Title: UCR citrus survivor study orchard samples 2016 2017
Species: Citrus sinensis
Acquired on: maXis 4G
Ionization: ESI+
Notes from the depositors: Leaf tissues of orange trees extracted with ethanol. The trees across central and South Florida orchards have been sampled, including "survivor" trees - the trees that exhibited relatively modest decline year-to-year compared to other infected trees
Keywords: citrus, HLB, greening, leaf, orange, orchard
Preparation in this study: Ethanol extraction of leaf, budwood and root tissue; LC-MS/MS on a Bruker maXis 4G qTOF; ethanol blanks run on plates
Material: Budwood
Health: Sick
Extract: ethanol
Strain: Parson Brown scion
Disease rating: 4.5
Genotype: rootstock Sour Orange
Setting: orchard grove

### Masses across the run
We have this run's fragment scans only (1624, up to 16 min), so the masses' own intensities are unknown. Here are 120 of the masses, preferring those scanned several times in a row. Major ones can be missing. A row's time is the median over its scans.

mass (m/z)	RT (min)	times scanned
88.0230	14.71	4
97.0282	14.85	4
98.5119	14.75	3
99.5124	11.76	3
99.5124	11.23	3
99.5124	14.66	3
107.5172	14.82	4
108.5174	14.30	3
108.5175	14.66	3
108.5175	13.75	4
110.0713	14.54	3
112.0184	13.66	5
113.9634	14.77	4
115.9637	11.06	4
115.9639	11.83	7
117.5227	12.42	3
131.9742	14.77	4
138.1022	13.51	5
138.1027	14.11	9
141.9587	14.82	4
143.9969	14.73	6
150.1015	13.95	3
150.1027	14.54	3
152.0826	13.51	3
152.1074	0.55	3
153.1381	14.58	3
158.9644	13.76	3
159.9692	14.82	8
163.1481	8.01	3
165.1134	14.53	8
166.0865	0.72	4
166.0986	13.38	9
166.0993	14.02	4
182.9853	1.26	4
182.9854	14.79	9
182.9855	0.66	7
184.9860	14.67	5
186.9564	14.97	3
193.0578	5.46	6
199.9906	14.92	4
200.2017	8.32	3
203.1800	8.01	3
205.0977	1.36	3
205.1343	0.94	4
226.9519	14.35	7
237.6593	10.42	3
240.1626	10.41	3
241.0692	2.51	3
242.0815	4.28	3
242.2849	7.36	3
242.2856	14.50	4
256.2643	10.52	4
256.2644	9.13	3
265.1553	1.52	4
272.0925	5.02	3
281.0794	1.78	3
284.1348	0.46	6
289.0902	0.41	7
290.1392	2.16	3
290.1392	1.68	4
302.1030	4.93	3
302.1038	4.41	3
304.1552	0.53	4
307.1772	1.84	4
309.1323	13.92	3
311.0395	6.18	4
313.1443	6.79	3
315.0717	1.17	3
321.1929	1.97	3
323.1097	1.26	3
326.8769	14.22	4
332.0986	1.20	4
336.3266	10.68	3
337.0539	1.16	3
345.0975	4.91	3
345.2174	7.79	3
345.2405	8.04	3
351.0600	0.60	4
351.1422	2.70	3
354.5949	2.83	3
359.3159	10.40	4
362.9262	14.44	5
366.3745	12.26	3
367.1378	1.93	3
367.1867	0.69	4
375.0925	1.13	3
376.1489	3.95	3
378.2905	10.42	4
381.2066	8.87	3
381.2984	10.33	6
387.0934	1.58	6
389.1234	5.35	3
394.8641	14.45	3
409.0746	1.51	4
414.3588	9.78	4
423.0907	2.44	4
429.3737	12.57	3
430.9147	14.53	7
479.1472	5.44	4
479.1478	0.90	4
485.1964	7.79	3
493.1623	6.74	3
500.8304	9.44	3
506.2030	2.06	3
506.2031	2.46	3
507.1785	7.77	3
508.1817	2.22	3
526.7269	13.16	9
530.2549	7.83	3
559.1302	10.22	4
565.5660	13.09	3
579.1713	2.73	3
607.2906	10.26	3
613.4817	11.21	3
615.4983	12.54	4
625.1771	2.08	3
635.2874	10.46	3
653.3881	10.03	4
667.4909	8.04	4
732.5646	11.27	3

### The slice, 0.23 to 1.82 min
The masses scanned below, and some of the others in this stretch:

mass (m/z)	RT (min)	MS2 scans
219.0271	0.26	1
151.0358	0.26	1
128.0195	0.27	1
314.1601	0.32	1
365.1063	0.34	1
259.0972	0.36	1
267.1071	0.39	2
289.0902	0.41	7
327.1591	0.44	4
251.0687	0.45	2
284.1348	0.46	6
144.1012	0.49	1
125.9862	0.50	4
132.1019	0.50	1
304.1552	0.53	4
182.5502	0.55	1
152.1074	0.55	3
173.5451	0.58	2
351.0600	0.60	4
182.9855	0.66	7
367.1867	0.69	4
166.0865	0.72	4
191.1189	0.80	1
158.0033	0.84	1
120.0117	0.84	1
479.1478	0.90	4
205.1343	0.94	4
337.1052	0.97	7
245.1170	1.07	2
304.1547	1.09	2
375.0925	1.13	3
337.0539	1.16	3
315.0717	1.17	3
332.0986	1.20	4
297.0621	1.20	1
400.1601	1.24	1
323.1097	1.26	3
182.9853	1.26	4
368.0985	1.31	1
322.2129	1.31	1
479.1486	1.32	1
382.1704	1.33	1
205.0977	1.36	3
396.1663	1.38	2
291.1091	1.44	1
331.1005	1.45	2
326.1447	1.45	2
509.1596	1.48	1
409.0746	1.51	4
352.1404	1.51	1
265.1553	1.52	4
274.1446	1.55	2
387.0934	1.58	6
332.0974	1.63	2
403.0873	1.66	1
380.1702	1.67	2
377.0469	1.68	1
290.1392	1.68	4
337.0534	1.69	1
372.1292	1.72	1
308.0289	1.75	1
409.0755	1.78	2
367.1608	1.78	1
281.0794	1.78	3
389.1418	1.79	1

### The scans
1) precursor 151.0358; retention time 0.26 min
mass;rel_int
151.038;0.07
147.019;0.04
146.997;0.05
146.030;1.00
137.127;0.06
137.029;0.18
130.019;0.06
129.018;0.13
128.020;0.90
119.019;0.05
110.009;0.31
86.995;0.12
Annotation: Likely magnesium adduct ion: MgC5H7N2O2+.

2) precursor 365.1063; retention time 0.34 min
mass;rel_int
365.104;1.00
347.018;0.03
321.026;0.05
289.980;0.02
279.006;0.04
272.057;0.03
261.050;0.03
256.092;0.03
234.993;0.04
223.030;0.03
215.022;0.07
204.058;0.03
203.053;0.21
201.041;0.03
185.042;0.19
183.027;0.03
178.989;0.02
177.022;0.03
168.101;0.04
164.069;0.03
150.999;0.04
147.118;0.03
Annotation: Composition C12H22NaO11+; not identified further. This scan alone may not settle the call.

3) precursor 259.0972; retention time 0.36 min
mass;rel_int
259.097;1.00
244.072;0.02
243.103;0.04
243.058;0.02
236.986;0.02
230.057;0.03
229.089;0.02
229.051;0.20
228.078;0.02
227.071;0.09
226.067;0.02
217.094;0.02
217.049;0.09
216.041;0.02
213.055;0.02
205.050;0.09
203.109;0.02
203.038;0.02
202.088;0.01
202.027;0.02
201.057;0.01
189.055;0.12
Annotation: Ion C15H15O4+, likely [M+H]+ of C15H14O4; structure open.
Structure candidates for C15H14O4 [M+H]+, most likely first:
Xanthoxyletin, COc1c2c(cc3oc(=O)ccc13)OC(C)(C)C=C2, p=0.24
5-Methoxyseselin, COc1cc2c(c3oc(=O)ccc13)C=CC(C)(C)O2, p=0.07
other, p=0.69
Peak formulas, by exact mass:
259.097 precursor
229.051 C13H9O4+ (loss of C2H6)
227.071 C14H11O3+ (loss of CH4O)
217.049 C12H9O4+ (loss of C3H6)
213.055 C13H9O3+ (loss of C2H6O)
205.050 C11H9O4+ (loss of C4H6)
189.055 C11H9O3+ (loss of C4H6O)

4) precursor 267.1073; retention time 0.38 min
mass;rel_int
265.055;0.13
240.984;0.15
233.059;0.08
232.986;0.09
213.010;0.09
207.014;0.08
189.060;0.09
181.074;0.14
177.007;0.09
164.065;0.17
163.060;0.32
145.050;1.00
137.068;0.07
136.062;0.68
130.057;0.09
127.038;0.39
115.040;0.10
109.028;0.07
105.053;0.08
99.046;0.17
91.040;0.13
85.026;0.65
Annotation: Composition C10H19O8+; not identified further. This scan alone may not settle the call. Much of the strong signal is not assigned to this ion.

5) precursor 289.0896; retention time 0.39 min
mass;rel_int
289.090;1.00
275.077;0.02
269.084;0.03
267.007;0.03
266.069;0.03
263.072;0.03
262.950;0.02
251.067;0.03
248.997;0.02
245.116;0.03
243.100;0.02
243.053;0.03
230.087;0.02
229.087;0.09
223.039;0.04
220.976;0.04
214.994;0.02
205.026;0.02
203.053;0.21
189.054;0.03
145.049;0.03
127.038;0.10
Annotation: Composition C10H18NaO8+; not identified further. This scan alone may not settle the call.

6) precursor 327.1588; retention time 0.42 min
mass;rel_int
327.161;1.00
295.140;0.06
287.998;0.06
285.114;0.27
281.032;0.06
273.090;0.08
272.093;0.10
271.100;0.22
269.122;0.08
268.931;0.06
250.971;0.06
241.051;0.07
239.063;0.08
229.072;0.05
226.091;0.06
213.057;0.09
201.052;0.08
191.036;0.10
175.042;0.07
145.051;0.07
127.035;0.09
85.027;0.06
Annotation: Tentative composition C20H23O4+.

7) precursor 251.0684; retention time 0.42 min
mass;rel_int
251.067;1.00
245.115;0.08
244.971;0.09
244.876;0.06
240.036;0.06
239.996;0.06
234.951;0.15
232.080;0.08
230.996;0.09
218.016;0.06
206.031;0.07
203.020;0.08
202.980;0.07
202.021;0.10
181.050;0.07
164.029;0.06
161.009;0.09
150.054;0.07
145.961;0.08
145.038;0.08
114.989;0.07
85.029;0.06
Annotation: Composition C14H12NaO3+; not identified further. This ion alone may not settle the call.

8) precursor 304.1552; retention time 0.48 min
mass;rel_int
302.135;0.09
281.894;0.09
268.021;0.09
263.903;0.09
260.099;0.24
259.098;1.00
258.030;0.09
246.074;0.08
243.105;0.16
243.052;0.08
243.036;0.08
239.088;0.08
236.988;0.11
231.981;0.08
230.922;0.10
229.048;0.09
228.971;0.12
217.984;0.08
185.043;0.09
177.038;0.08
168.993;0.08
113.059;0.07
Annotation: Composition C17H22NO4+; not identified further. This scan alone may not settle the call.
Peak formulas, by exact mass:
259.098 C15H15O4+ (loss of C2H7N)
246.074 C13H12NO4+ (loss of C4H10)
113.059 C6H9O2+ (loss of C11H13NO2)

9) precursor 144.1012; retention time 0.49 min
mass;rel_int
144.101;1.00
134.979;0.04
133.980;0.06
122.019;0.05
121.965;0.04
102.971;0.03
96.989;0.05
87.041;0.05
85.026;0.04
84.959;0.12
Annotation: Tentative composition C7H14NO2+. This scan alone may not settle the call.

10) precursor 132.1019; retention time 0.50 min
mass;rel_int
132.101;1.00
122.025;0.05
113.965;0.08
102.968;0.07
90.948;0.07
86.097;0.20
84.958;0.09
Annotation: Composition C6H14NO2+; not identified further. This scan alone may not settle the call.

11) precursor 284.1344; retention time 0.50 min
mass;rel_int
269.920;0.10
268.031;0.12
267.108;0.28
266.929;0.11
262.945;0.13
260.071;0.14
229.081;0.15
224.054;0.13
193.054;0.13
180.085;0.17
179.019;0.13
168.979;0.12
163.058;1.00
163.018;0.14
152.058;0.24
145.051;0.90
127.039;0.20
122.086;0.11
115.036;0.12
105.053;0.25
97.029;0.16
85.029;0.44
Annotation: Tentative composition C10H22NO8+. This scan alone may not settle the call.

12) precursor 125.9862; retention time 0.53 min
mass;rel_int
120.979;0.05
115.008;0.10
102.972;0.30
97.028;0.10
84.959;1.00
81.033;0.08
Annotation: Likely calcium adduct ion: CaC3H4NO2+.

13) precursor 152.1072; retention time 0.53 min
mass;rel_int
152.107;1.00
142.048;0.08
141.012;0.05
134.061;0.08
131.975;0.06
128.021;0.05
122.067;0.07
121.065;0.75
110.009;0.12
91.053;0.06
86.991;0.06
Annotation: Composition C9H14NO+; not identified further. This scan alone may not settle the call.
Peak formulas, by exact mass:
152.107 precursor
121.065 C8H9O+ (loss of CH5N)
91.053 C7H7+ (loss of C2H7NO)

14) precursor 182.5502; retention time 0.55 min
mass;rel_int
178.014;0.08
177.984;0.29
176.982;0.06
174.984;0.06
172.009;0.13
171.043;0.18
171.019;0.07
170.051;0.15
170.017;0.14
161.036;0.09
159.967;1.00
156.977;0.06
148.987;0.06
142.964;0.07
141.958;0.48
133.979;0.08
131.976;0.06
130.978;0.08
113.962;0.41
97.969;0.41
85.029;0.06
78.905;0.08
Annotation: Likely inorganic or metal-containing ion. This scan alone may not settle the call.

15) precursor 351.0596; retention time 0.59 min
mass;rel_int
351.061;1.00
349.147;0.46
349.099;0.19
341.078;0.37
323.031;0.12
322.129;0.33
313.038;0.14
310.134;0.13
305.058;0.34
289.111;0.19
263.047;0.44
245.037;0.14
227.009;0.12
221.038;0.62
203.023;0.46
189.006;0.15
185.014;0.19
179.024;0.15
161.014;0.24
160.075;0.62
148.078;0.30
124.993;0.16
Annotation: Mass differences fit C6H10O5 to 189.006. No confident formula. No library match.

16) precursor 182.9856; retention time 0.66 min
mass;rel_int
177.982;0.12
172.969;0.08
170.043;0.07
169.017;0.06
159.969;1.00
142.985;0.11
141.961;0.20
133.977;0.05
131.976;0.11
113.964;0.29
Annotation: Likely inorganic or metal-containing ion.

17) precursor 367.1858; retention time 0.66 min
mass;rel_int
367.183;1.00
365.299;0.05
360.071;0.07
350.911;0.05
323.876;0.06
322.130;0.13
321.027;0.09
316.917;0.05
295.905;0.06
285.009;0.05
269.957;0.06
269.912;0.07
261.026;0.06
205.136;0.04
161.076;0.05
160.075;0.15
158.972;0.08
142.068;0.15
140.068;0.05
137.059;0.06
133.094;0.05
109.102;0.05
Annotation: Composition C18H27N2O6+; not identified further. This scan alone may not settle the call.

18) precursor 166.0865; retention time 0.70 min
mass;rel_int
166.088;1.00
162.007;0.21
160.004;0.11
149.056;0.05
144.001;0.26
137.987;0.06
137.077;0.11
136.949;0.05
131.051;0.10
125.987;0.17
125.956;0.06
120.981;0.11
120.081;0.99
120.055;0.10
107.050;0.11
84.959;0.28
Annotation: Mass differences fit CH2O2 to 120.081. Fragments with one fitting formula: 120.081 C8H10N+, 107.050 C7H7O+. Formula candidates: C9H12NO2+ 0.22. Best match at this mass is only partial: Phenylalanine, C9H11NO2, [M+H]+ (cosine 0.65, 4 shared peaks).

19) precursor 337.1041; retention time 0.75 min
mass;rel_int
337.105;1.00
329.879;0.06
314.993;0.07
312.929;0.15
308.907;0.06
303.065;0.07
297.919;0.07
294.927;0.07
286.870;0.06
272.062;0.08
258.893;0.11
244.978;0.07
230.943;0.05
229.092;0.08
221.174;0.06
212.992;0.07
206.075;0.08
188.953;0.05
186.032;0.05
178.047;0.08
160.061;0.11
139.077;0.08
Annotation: Tentative composition C18H18NaO5+. This ion alone may not settle the call.

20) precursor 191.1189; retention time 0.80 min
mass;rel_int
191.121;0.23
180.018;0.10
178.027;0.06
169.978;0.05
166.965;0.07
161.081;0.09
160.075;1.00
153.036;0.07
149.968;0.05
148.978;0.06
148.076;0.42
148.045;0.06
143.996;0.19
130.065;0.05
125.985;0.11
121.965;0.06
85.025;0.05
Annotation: Likely N-Methylserotonin, CNCCc1c[nH]c2ccc(O)cc12 (C11H14N2O, [M+H]+). Class: Indoles and derivatives. This scan alone may not settle the call.
Structure candidates for C11H14N2O [M+H]+, most likely first:
N-Methylserotonin, CNCCc1c[nH]c2ccc(O)cc12, p=0.73
other, p=0.27
Peak formulas, by exact mass:
160.075 C10H10NO+ (loss of CH5N)
148.076 C9H10NO+ (loss of C2H5N)
130.065 C9H8N+ indolylmethyl (quinolinium)

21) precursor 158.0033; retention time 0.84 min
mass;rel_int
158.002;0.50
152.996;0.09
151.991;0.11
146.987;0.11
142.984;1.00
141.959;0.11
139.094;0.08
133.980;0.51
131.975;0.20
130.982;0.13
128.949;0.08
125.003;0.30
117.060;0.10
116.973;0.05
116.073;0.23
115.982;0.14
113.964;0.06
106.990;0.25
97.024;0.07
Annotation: Likely inorganic or metal-containing ion.

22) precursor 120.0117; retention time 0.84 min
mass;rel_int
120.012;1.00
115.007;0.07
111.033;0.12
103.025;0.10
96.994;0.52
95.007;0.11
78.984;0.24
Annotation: Likely inorganic or metal-containing ion. This scan alone may not settle the call.

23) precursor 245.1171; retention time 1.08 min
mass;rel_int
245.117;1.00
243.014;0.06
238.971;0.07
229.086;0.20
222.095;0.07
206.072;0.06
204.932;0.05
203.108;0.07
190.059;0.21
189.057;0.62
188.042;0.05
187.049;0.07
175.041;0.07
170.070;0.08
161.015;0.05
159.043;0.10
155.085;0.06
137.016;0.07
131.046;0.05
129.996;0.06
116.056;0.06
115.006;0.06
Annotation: Ion C15H17O3+, likely [M+H]+ of C15H16O3; structure open.

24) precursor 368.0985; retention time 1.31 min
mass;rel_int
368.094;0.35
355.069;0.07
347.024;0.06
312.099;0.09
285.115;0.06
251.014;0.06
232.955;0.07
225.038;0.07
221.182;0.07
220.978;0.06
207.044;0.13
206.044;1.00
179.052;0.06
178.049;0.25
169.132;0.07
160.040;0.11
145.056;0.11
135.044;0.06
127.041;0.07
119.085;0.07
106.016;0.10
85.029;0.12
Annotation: Tentative composition C16H18NO9+.
Peak formulas, by exact mass:
368.094 precursor
225.038 C10H9O6+ (loss of C6H9NO3)
206.044 C10H8NO4+ (loss of C6H10O5)
178.049 C9H8NO3+ (loss of C7H10O6)
160.040 C9H6NO2+
135.044 C8H7O2+
119.085 C9H11+
85.029 C4H5O2+

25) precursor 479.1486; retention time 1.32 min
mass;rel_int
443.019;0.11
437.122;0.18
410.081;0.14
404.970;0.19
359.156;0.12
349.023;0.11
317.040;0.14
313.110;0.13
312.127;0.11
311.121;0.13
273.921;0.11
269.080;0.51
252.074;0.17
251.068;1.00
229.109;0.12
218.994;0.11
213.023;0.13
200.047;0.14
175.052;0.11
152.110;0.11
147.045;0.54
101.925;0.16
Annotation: Tentative composition C28H24NaO6+. This scan alone may not settle the call.
Peak formulas, by exact mass:
317.040 C17H10NaO5+ (loss of C11H14O)
251.068 C14H12NaO3+
147.045 C9H7O2+

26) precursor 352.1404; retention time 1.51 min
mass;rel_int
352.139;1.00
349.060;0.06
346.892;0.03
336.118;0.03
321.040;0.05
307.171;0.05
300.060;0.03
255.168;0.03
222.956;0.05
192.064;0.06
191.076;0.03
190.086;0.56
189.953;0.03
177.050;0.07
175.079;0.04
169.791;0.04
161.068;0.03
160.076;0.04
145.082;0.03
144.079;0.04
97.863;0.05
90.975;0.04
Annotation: Ion C17H22NO7+, likely [M+H]+ of C17H21NO7; structure open. This scan alone may not settle the call.
Structure candidates for C17H21NO7 [M+H]+, most likely first:
Cn1c(=O)cc(COC2OC(CO)C(O)C(O)C2O)c2ccccc21 (in silico), p=0.07
Cn1c(COC2OC(CO)C(O)C(O)C2O)cc(=O)c2ccccc21 (in silico), p=0.06
other, p=0.87
Peak formulas, by exact mass:
352.139 precursor
192.064 C10H10NO3+ (loss of C7H12O4)
190.086 C11H12NO2+ (loss of C6H10O5)
160.076 C10H10NO+ (loss of C7H12O6)

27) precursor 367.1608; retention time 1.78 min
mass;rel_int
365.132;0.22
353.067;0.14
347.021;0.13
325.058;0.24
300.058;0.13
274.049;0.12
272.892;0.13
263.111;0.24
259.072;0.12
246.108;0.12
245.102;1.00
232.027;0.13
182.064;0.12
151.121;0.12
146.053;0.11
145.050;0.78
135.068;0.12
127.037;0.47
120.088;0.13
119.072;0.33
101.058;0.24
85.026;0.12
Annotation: Tentative composition C15H27O10+. Much of the strong signal is not assigned to this ion.

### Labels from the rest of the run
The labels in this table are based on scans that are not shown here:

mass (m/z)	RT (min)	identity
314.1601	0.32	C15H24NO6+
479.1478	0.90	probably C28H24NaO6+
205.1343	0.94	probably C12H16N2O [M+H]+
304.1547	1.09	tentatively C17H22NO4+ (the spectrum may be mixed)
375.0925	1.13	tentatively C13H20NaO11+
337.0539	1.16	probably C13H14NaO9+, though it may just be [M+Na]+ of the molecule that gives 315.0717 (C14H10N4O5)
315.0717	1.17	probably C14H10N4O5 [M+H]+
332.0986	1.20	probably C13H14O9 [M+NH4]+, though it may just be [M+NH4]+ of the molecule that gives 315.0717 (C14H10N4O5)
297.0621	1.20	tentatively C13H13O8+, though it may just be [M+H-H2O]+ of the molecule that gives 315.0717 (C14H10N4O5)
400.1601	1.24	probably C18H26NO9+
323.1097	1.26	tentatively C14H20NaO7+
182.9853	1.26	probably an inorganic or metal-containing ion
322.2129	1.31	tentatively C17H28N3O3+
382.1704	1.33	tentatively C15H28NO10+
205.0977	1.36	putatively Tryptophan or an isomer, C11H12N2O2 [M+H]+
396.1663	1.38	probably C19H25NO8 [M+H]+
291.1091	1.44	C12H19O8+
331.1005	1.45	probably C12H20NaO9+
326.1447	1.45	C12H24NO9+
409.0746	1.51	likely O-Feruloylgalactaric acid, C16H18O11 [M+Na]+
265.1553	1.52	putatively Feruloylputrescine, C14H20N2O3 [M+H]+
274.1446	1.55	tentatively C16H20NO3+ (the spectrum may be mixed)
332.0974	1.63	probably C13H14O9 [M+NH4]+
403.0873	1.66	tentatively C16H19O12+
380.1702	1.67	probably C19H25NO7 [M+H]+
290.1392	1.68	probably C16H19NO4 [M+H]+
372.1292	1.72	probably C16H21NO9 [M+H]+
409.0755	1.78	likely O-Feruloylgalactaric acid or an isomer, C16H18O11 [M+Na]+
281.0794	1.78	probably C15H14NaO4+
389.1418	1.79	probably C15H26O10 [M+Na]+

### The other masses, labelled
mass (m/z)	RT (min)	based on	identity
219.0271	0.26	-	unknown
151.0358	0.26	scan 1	probably a magnesium adduct ion
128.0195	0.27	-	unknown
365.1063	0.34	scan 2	probably C12H22NaO11+
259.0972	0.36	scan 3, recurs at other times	probably C15H14O4 [M+H]+ (perhaps background, or a peak's tail)
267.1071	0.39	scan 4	probably C10H19O8+ (the spectrum may be mixed)
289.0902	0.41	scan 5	probably C10H18NaO8+
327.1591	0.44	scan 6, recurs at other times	tentatively C20H23O4+ (perhaps background, or a peak's tail)
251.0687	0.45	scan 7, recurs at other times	probably C14H12NaO3+ (perhaps background, or a peak's tail)
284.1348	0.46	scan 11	tentatively C10H22NO8+
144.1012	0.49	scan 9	tentatively C7H14NO2+
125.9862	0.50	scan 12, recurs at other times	probably a calcium adduct ion (perhaps background, or a peak's tail)
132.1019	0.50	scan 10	probably C6H14NO2+
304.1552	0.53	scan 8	probably C17H22NO4+
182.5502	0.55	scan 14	probably an inorganic or metal-containing ion
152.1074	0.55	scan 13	probably C9H14NO+
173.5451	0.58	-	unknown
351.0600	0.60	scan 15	unknown
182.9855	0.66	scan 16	probably an inorganic or metal-containing ion
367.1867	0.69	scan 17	probably C18H27N2O6+
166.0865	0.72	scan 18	unknown
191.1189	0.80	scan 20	likely N-Methylserotonin, C11H14N2O [M+H]+
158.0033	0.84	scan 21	probably an inorganic or metal-containing ion
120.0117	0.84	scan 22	probably an inorganic or metal-containing ion
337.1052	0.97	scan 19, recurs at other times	tentatively C18H18NaO5+ (perhaps background, or a peak's tail)
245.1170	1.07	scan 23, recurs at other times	probably C15H16O3 [M+H]+ (perhaps background, or a peak's tail)
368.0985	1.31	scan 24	tentatively C16H18NO9+
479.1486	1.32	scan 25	tentatively C28H24NaO6+
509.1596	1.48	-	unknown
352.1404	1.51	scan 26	probably C17H21NO7 [M+H]+
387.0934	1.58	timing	probably [M+H]+ of the molecule that gives 409.0746 (likely O-Feruloylgalactaric acid)
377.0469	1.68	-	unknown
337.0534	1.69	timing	probably [M+Na]+ of the molecule that gives 332.0974 (C13H14O9)
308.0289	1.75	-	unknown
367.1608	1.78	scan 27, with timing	probably [M+H]+ of the molecule that gives 389.1418 (C15H26O10)

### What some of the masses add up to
- At 1.51 min, 2 masses probably come from one molecule, likely O-Feruloylgalactaric acid (C16H18O11): 409.0746 [M+Na]+ and 387.0934 [M+H]+.
- At 1.63 min, 2 masses probably come from one molecule, C13H14O9: 332.0974 [M+NH4]+ and 337.0534 [M+Na]+.
- At 1.79 min, 2 masses probably come from one molecule, C15H26O10: 389.1418 [M+Na]+ and 367.1608 [M+H]+.